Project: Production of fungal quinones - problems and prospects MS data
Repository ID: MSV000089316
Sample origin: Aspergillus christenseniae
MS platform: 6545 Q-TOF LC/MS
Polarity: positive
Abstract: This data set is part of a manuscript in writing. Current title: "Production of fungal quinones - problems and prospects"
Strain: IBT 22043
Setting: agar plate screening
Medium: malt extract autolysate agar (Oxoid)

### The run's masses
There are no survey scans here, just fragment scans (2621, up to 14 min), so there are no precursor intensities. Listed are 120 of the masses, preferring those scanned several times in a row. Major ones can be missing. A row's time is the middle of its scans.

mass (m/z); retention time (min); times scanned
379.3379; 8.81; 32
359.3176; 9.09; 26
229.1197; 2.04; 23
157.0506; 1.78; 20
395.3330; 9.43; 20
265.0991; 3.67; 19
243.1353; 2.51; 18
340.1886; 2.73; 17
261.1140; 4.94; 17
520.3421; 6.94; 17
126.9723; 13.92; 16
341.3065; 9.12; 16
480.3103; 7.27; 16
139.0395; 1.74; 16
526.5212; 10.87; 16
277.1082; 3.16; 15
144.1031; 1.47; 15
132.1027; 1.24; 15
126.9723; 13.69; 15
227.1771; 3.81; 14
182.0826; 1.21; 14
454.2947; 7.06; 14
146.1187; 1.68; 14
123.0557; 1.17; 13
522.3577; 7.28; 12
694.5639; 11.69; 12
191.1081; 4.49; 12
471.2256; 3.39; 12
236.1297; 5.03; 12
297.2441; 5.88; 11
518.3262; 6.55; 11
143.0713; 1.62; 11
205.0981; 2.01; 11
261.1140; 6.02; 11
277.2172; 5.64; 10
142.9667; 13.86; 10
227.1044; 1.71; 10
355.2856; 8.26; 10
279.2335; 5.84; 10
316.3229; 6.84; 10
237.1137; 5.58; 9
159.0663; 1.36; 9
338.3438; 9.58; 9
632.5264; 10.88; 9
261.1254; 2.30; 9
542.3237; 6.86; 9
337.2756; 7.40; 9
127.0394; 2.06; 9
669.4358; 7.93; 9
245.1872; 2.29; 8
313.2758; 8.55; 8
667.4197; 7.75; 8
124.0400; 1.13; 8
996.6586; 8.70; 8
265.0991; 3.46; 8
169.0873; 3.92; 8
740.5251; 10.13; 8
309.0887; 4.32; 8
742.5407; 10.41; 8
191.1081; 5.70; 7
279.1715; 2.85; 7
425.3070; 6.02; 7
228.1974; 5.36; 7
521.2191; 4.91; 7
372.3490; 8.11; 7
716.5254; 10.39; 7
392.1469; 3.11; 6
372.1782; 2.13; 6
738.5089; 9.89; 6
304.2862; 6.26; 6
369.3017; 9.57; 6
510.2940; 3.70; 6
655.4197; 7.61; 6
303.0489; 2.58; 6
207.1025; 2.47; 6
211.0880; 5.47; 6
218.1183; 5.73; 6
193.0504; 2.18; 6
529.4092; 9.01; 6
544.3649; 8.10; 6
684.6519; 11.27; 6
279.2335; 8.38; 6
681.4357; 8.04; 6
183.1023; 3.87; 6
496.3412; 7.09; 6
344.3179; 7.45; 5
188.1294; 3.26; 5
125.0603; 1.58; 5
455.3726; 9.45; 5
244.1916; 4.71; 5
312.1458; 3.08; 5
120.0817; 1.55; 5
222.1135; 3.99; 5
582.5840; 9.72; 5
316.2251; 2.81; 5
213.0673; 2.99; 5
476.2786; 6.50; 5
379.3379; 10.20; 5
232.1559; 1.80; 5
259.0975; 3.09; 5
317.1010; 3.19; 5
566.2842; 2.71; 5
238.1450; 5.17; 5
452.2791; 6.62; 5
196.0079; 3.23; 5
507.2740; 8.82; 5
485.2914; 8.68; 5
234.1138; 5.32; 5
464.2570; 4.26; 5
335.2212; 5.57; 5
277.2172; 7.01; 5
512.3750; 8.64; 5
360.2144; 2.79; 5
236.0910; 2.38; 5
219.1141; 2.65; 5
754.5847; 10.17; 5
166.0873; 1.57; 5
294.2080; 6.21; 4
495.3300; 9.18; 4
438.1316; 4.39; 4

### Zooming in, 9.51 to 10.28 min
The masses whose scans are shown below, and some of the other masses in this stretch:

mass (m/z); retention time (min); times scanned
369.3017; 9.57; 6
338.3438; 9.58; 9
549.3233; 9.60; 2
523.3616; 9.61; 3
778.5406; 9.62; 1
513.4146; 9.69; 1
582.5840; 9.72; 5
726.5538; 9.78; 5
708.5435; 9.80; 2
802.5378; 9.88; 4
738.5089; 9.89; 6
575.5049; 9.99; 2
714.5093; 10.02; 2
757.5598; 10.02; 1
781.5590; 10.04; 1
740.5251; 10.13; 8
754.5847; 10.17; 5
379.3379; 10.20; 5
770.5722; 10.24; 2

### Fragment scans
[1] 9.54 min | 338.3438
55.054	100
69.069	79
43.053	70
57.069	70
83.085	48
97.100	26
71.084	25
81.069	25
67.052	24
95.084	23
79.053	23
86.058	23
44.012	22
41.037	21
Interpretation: Tentatively the lipid FA 22:1 amide (C22H43NO, [M+H]+).
Fragment ions:
  43.053: C3H7+
  55.054: C4H7+
  57.069: C4H9+
  69.069: C5H9+
  71.084: C5H11+
  79.053: C6H7+
  81.069: C6H9+
  83.085: C6H11+
  86.058: C4H8NO+
  95.084: C7H11+
  97.100: C7H13+

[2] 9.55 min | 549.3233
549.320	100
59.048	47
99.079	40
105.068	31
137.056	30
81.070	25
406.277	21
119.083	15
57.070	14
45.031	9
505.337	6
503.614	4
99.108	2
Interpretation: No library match. Tentative formulas, best first: C26H49N2O8S+, score 0.22. Fragments with one fitting formula: 105.068 C8H9+, 81.070 C6H9+, 59.048 C3H7O+, 57.070 C4H9+.

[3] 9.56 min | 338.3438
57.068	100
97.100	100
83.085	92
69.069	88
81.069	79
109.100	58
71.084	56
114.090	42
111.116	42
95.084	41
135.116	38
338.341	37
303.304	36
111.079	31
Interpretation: Likely formula C22H43NO ([M+H]+, ion C22H44NO+). Likely class: Fatty Acyls.
Fragment ions:
  57.068: C4H9+
  69.069: C5H9+
  71.084: C5H11+
  81.069: C6H9+
  83.085: C6H11+
  95.084: C7H11+
  97.100: C7H13+
  109.100: C8H13+
  111.079: C7H11O+
  111.116: C8H15+
  114.090: C6H12NO+
  135.116: C10H15+
  303.304: C22H39+
  338.341: C22H44NO+ precursor

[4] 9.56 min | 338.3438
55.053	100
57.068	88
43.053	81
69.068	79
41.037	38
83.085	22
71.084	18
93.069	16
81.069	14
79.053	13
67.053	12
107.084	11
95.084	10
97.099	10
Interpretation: The ion is C22H44NO+. Likely class: Fatty Acyls.
Fragment ions:
  43.053: C3H7+
  69.068: C5H9+
  71.084: C5H11+
  79.053: C6H7+
  81.069: C6H9+
  83.085: C6H11+
  93.069: C7H9+
  107.084: C8H11+

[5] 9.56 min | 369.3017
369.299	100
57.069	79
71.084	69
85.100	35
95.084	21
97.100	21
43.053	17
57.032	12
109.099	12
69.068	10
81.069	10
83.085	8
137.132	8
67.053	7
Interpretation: The ion is C22H41O4+.
Possible structures for C22H40O4 [M+H]+ (probability):
  [(3S)-2-oxooxolan-3-yl] octadecanoate, CCCCCCCCCCCCCCCCCC(=O)OC1CCOC1=O, p=0.10
  none of these, p=0.90
Fragment ions:
  43.053: C3H7+
  57.069: C4H9+
  67.053: C5H7+
  71.084: C5H11+
  81.069: C6H9+
  83.085: C6H11+
  85.100: C6H13+
  95.084: C7H11+
  97.100: C7H13+
  137.132: C10H17+
  369.299: C22H41O4+ precursor

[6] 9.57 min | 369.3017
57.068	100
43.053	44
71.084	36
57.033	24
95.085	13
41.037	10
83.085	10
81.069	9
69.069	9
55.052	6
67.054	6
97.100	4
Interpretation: The ion is C22H41O4+.
Fragment ions:
  43.053: C3H7+
  57.033: C3H5O+
  67.054: C5H7+
  69.069: C5H9+
  71.084: C5H11+
  81.069: C6H9+
  83.085: C6H11+
  95.085: C7H11+

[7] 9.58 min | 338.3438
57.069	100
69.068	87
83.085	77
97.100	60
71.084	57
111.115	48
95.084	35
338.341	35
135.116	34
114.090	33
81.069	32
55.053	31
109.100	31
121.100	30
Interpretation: Likely formula C22H43NO ([M+H]+, ion C22H44NO+). Likely class: Fatty Acyls.
Fragment ions:
  55.053: C4H7+
  57.069: C4H9+
  71.084: C5H11+
  81.069: C6H9+
  83.085: C6H11+
  95.084: C7H11+
  97.100: C7H13+
  109.100: C8H13+
  111.115: C8H15+
  114.090: C6H12NO+
  121.100: C9H13+
  135.116: C10H15+
  338.341: C22H44NO+ precursor

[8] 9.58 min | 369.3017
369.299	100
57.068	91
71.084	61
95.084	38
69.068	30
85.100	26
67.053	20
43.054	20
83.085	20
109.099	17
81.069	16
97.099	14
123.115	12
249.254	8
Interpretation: The ion is C22H41O4+.
Possible structures for C22H40O4 [M+H]+ (probability):
  [(3S)-2-oxooxolan-3-yl] octadecanoate, CCCCCCCCCCCCCCCCCC(=O)OC1CCOC1=O, p=0.10
  none of these, p=0.90
Fragment ions:
  43.054: C3H7+
  67.053: C5H7+
  69.068: C5H9+
  71.084: C5H11+
  81.069: C6H9+
  83.085: C6H11+
  85.100: C6H13+
  95.084: C7H11+
  369.299: C22H41O4+ precursor

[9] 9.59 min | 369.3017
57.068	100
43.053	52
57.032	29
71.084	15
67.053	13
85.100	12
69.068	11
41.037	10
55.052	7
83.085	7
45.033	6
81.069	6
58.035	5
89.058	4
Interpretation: The ion is C22H41O4+.
Fragment ions:
  43.053: C3H7+
  45.033: C2H5O+
  57.032: C3H5O+
  67.053: C5H7+
  71.084: C5H11+
  81.069: C6H9+
  83.085: C6H11+
  85.100: C6H13+

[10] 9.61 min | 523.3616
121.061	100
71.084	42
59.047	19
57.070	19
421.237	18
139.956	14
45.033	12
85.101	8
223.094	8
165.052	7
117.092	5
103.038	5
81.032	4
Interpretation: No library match. Formula: undetermined. Fragments with one fitting formula: 85.101 C6H13+, 71.084 C5H11+, 57.070 C4H9+, 45.033 C2H5O+.

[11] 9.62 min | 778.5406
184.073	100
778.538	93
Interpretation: Fragments are those of a phosphatidylcholine. Mass fits PC 36:6, C44H76NO8P, as [M+H]+.
Fragment ions:
  184.073: C5H15NO4P+
  778.538: C44H77NO8P+ precursor

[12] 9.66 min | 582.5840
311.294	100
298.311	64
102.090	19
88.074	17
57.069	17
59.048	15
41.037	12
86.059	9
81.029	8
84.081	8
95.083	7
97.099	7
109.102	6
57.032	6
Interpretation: The ion is C37H76NO3+. A better scan would help confirm this.

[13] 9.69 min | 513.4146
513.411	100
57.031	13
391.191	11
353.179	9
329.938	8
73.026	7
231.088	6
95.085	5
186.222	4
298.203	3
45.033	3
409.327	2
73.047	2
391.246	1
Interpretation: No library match. Formula: undetermined. Fragments with one fitting formula: 95.085 C7H11+, 45.033 C2H5O+.

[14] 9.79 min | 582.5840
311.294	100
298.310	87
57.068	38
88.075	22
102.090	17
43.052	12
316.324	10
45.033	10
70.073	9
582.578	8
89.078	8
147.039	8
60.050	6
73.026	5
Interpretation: The ion is C37H76NO3+. A better scan would help confirm this.

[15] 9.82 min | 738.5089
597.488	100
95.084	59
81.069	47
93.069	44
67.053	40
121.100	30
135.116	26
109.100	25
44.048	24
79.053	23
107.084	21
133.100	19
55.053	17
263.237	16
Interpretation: Level 3: PE 36:5 | C41H72NO8P | [M+H]+.
Fragment ions:
  44.048: C2H6N+
  67.053: C5H7+
  79.053: C6H7+
  81.069: C6H9+
  93.069: C7H9+
  95.084: C7H11+
  107.084: C8H11+
  109.100: C8H13+
  121.100: C9H13+
  133.100: C10H13+
  135.116: C10H15+

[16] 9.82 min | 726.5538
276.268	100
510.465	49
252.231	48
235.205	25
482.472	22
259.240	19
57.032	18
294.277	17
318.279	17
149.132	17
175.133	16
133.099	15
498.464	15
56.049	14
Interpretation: Best ion formula, uncertain: C41H76NO9+.
Fragment ions:
  56.049: C3H6N+
  133.099: C10H13+
  175.133: C12H17N+•
  235.205: C16H27O+
  252.231: C16H30NO+
  259.240: C19H31+
  276.268: C19H34N+
  294.277: C19H36NO+
  498.464: C34H60NO+

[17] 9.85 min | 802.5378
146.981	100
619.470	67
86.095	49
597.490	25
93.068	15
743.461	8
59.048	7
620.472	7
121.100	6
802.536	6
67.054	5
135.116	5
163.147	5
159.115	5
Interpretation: Best ion formula, uncertain: C44H78NNaO8P+. Likely class: Glycerophospholipids.
Fragment ions:
  59.048: C3H7O+
  67.054: C5H7+
  86.095: C5H12N+
  93.068: C7H9+
  121.100: C9H13+
  135.116: C10H15+
  146.981: C2H5NaO4P+
  159.115: C12H15+
  163.147: C12H19+
  619.470: C41H63O4+
  802.536: C44H78NNaO8P+ precursor

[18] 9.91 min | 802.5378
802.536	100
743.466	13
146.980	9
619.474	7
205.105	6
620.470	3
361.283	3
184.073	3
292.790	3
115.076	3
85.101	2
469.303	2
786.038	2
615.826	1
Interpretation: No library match. Formula: undetermined. Fragments with one fitting formula: 85.101 C6H13+.

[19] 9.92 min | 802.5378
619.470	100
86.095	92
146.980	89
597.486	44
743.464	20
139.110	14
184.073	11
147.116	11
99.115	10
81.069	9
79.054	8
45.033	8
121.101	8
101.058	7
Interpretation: Best ion formula, uncertain: C44H78NNaO8P+.
Fragment ions:
  45.033: C2H5O+
  79.054: C6H7+
  81.069: C6H9+
  86.095: C5H12N+
  99.115: C7H15+
  101.058: C5H9O2+
  121.101: C9H13+
  139.110: C9H15O+
  146.980: C2H5NaO4P+
  147.116: C11H15+
  619.470: C41H63O4+

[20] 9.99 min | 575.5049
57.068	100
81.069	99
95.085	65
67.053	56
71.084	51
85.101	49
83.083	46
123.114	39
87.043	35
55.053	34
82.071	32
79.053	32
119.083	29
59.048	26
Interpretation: Best ion formula, uncertain: C37H67O4+. A better scan would help confirm this.
Fragment ions:
  59.048: C3H7O+
  67.053: C5H7+
  71.084: C5H11+
  81.069: C6H9+
  85.101: C6H13+
  87.043: C4H7O2+
  95.085: C7H11+

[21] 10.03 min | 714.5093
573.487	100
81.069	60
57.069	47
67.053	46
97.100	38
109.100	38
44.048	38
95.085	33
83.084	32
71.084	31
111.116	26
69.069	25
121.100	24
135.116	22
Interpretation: PE 34:3, C39H72NO8P, [M+H]+; phosphatidylethanolamine by its class-specific fragments.
Fragment ions:
  44.048: C2H6N+
  57.069: C4H9+
  67.053: C5H7+
  69.069: C5H9+
  71.084: C5H11+
  81.069: C6H9+
  83.084: C6H11+
  95.085: C7H11+
  97.100: C7H13+
  109.100: C8H13+
  111.116: C8H15+
  121.100: C9H13+
  135.116: C10H15+

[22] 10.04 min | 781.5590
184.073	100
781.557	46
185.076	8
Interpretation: Likely the lipid PC 36:5 (C44H78NO8P, [M+H]+). What was isolated is the M+1 isotope of that ion.

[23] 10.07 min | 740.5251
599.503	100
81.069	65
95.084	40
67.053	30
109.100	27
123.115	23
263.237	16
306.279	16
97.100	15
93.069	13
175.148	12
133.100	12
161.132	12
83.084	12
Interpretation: Lipid: PE 36:4 (C41H74NO8P, [M+H]+).
Fragment ions:
  67.053: C5H7+
  81.069: C6H9+
  83.084: C6H11+
  93.069: C7H9+
  95.084: C7H11+
  97.100: C7H13+
  109.100: C8H13+
  123.115: C9H15+
  133.100: C10H13+
  161.132: C12H17+

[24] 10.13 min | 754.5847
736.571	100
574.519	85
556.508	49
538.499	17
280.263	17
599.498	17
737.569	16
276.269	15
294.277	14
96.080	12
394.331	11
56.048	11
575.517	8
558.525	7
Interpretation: Best ion formula, uncertain: C43H80NO9+. A better scan would help confirm this.

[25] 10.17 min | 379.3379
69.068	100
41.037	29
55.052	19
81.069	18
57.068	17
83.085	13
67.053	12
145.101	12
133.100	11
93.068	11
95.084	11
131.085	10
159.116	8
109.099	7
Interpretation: The ion is C28H43+. A better scan would help confirm this. Some main peaks are unassigned, so the spectrum may be mixed.

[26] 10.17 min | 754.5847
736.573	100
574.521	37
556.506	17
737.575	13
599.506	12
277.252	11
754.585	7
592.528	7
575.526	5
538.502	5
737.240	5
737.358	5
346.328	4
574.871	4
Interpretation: Best ion formula, uncertain: C43H80NO9+. A better scan would help confirm this.

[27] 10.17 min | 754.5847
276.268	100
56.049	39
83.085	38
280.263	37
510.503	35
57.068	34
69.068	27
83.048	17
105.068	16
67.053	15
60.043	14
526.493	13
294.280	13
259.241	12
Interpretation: Tentatively the lipid HexCer 37:3;O3 (C43H79NO9, [M+H]+).
Fragment ions:
  56.049: C3H6N+
  60.043: C2H6NO+
  67.053: C5H7+
  83.048: C5H7O+
  83.085: C6H11+
  105.068: C8H9+
  259.241: C19H31+
  276.268: C19H34N+
  526.493: C36H64NO+

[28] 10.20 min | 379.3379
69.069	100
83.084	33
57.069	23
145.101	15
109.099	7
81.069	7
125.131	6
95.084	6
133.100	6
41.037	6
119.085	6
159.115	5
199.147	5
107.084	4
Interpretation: The ion is C28H43+.
Possible structures (probability):
  Ergosterol, CC(C)C(C)C=CC(C)C1CCC2C3=CC=C4CC(O)CCC4(C)C3CCC21C as [M+H-H2O]+, p=0.26
  CC(C)C(C)C=CC(C)C1CCC2C3C(O)C=C4CC(O)CCC4(C)C3CCC12C as [M+H-2H2O]+, p=0.08
  CC1=C(C=CC2=CCCC3(C)C2CCC3C(C)C=CC(C)C(C)C)CC(O)CC1 as [M+H-H2O]+, p=0.04
  ergosta-7,22-diene-3beta,6beta-diol, CC(C)C(C)C=CC(C)C1CCC2C3=CC(O)C4CC(O)CCC4(C)C3CCC21C as [M+H-2H2O]+, p=0.03
  none of these, p=0.59
Fragment ions:
  41.037: C3H5+
  57.069: C4H9+
  69.069: C5H9+
  81.069: C6H9+
  83.084: C6H11+
  95.084: C7H11+
  107.084: C8H11+
  109.099: C8H13+
  119.085: C9H11+
  125.131: C9H17+
  133.100: C10H13+
  145.101: C11H13+
  159.115: C12H15+
  199.147: C15H19+

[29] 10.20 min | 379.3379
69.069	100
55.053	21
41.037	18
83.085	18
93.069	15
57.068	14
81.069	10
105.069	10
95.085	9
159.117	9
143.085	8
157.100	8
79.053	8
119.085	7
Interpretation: The ion is C28H43+. Likely class: Steroids and steroid derivatives. A better scan would help confirm this.
Possible structures (probability):
  Ergosterol, CC(C)C(C)C=CC(C)C1CCC2C3=CC=C4CC(O)CCC4(C)C3CCC21C as [M+H-H2O]+, p=0.23
  CC(C)C(C)C=CC(C)C1CCC2C3C(O)C=C4CC(O)CCC4(C)C3CCC12C as [M+H-2H2O]+, p=0.07
  CC1=C(C=CC2=CCCC3(C)C2CCC3C(C)C=CC(C)C(C)C)CC(O)CC1 as [M+H-H2O]+, p=0.04
  ergosta-7,22-diene-3beta,6beta-diol, CC(C)C(C)C=CC(C)C1CCC2C3=CC(O)C4CC(O)CCC4(C)C3CCC21C as [M+H-2H2O]+, p=0.03
  none of these, p=0.63
Fragment ions:
  55.053: C4H7+
  69.069: C5H9+
  79.053: C6H7+
  81.069: C6H9+
  83.085: C6H11+
  93.069: C7H9+
  95.085: C7H11+
  105.069: C8H9+
  119.085: C9H11+
  143.085: C11H11+
  157.100: C12H13+

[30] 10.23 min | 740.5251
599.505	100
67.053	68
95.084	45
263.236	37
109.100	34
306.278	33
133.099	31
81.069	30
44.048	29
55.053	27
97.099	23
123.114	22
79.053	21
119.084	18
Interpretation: The ion is C41H75NO8P+. Likely class: Glycerophospholipids.
Fragment ions:
  44.048: C2H6N+
  67.053: C5H7+
  81.069: C6H9+
  109.100: C8H13+
  263.236: C18H31O+
  306.278: C20H36NO+

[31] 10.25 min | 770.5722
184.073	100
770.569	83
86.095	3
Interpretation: The ion is C43H81NO8P+. Likely class: Glycerophospholipids.
Fragment ions:
  184.073: C5H15NO4P+
  770.569: C43H81NO8P+ precursor

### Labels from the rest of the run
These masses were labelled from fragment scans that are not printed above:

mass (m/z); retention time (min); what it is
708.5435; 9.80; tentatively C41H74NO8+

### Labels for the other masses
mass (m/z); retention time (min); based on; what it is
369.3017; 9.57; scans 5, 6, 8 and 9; C22H41O4+
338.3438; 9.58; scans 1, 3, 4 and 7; tentatively FA 22:1 amide, C22H43NO [M+H]+, usually a lab contaminant
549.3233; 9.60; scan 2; unassigned
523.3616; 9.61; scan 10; unassigned
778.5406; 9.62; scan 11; PC 36:6, C44H76NO8P [M+H]+
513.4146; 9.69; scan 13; unassigned
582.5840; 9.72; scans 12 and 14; probably C37H76NO3+
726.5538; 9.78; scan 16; tentatively C41H76NO9+
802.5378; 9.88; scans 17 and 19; tentatively C44H78NNaO8P+
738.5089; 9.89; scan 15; PE 36:5, C41H72NO8P [M+H]+
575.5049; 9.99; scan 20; tentatively C37H67O4+
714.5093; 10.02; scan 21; PE 34:3, C39H72NO8P [M+H]+
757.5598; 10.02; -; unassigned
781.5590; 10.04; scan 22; perhaps an isotope peak of C44H79NO8P+
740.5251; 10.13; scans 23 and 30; PE 36:4, C41H74NO8P [M+H]+
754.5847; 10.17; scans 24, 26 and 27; tentatively HexCer 37:3;O3, C43H79NO9 [M+H]+
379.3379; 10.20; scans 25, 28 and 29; probably C28H43+ (the spectrum may be mixed)
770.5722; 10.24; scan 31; C43H81NO8P+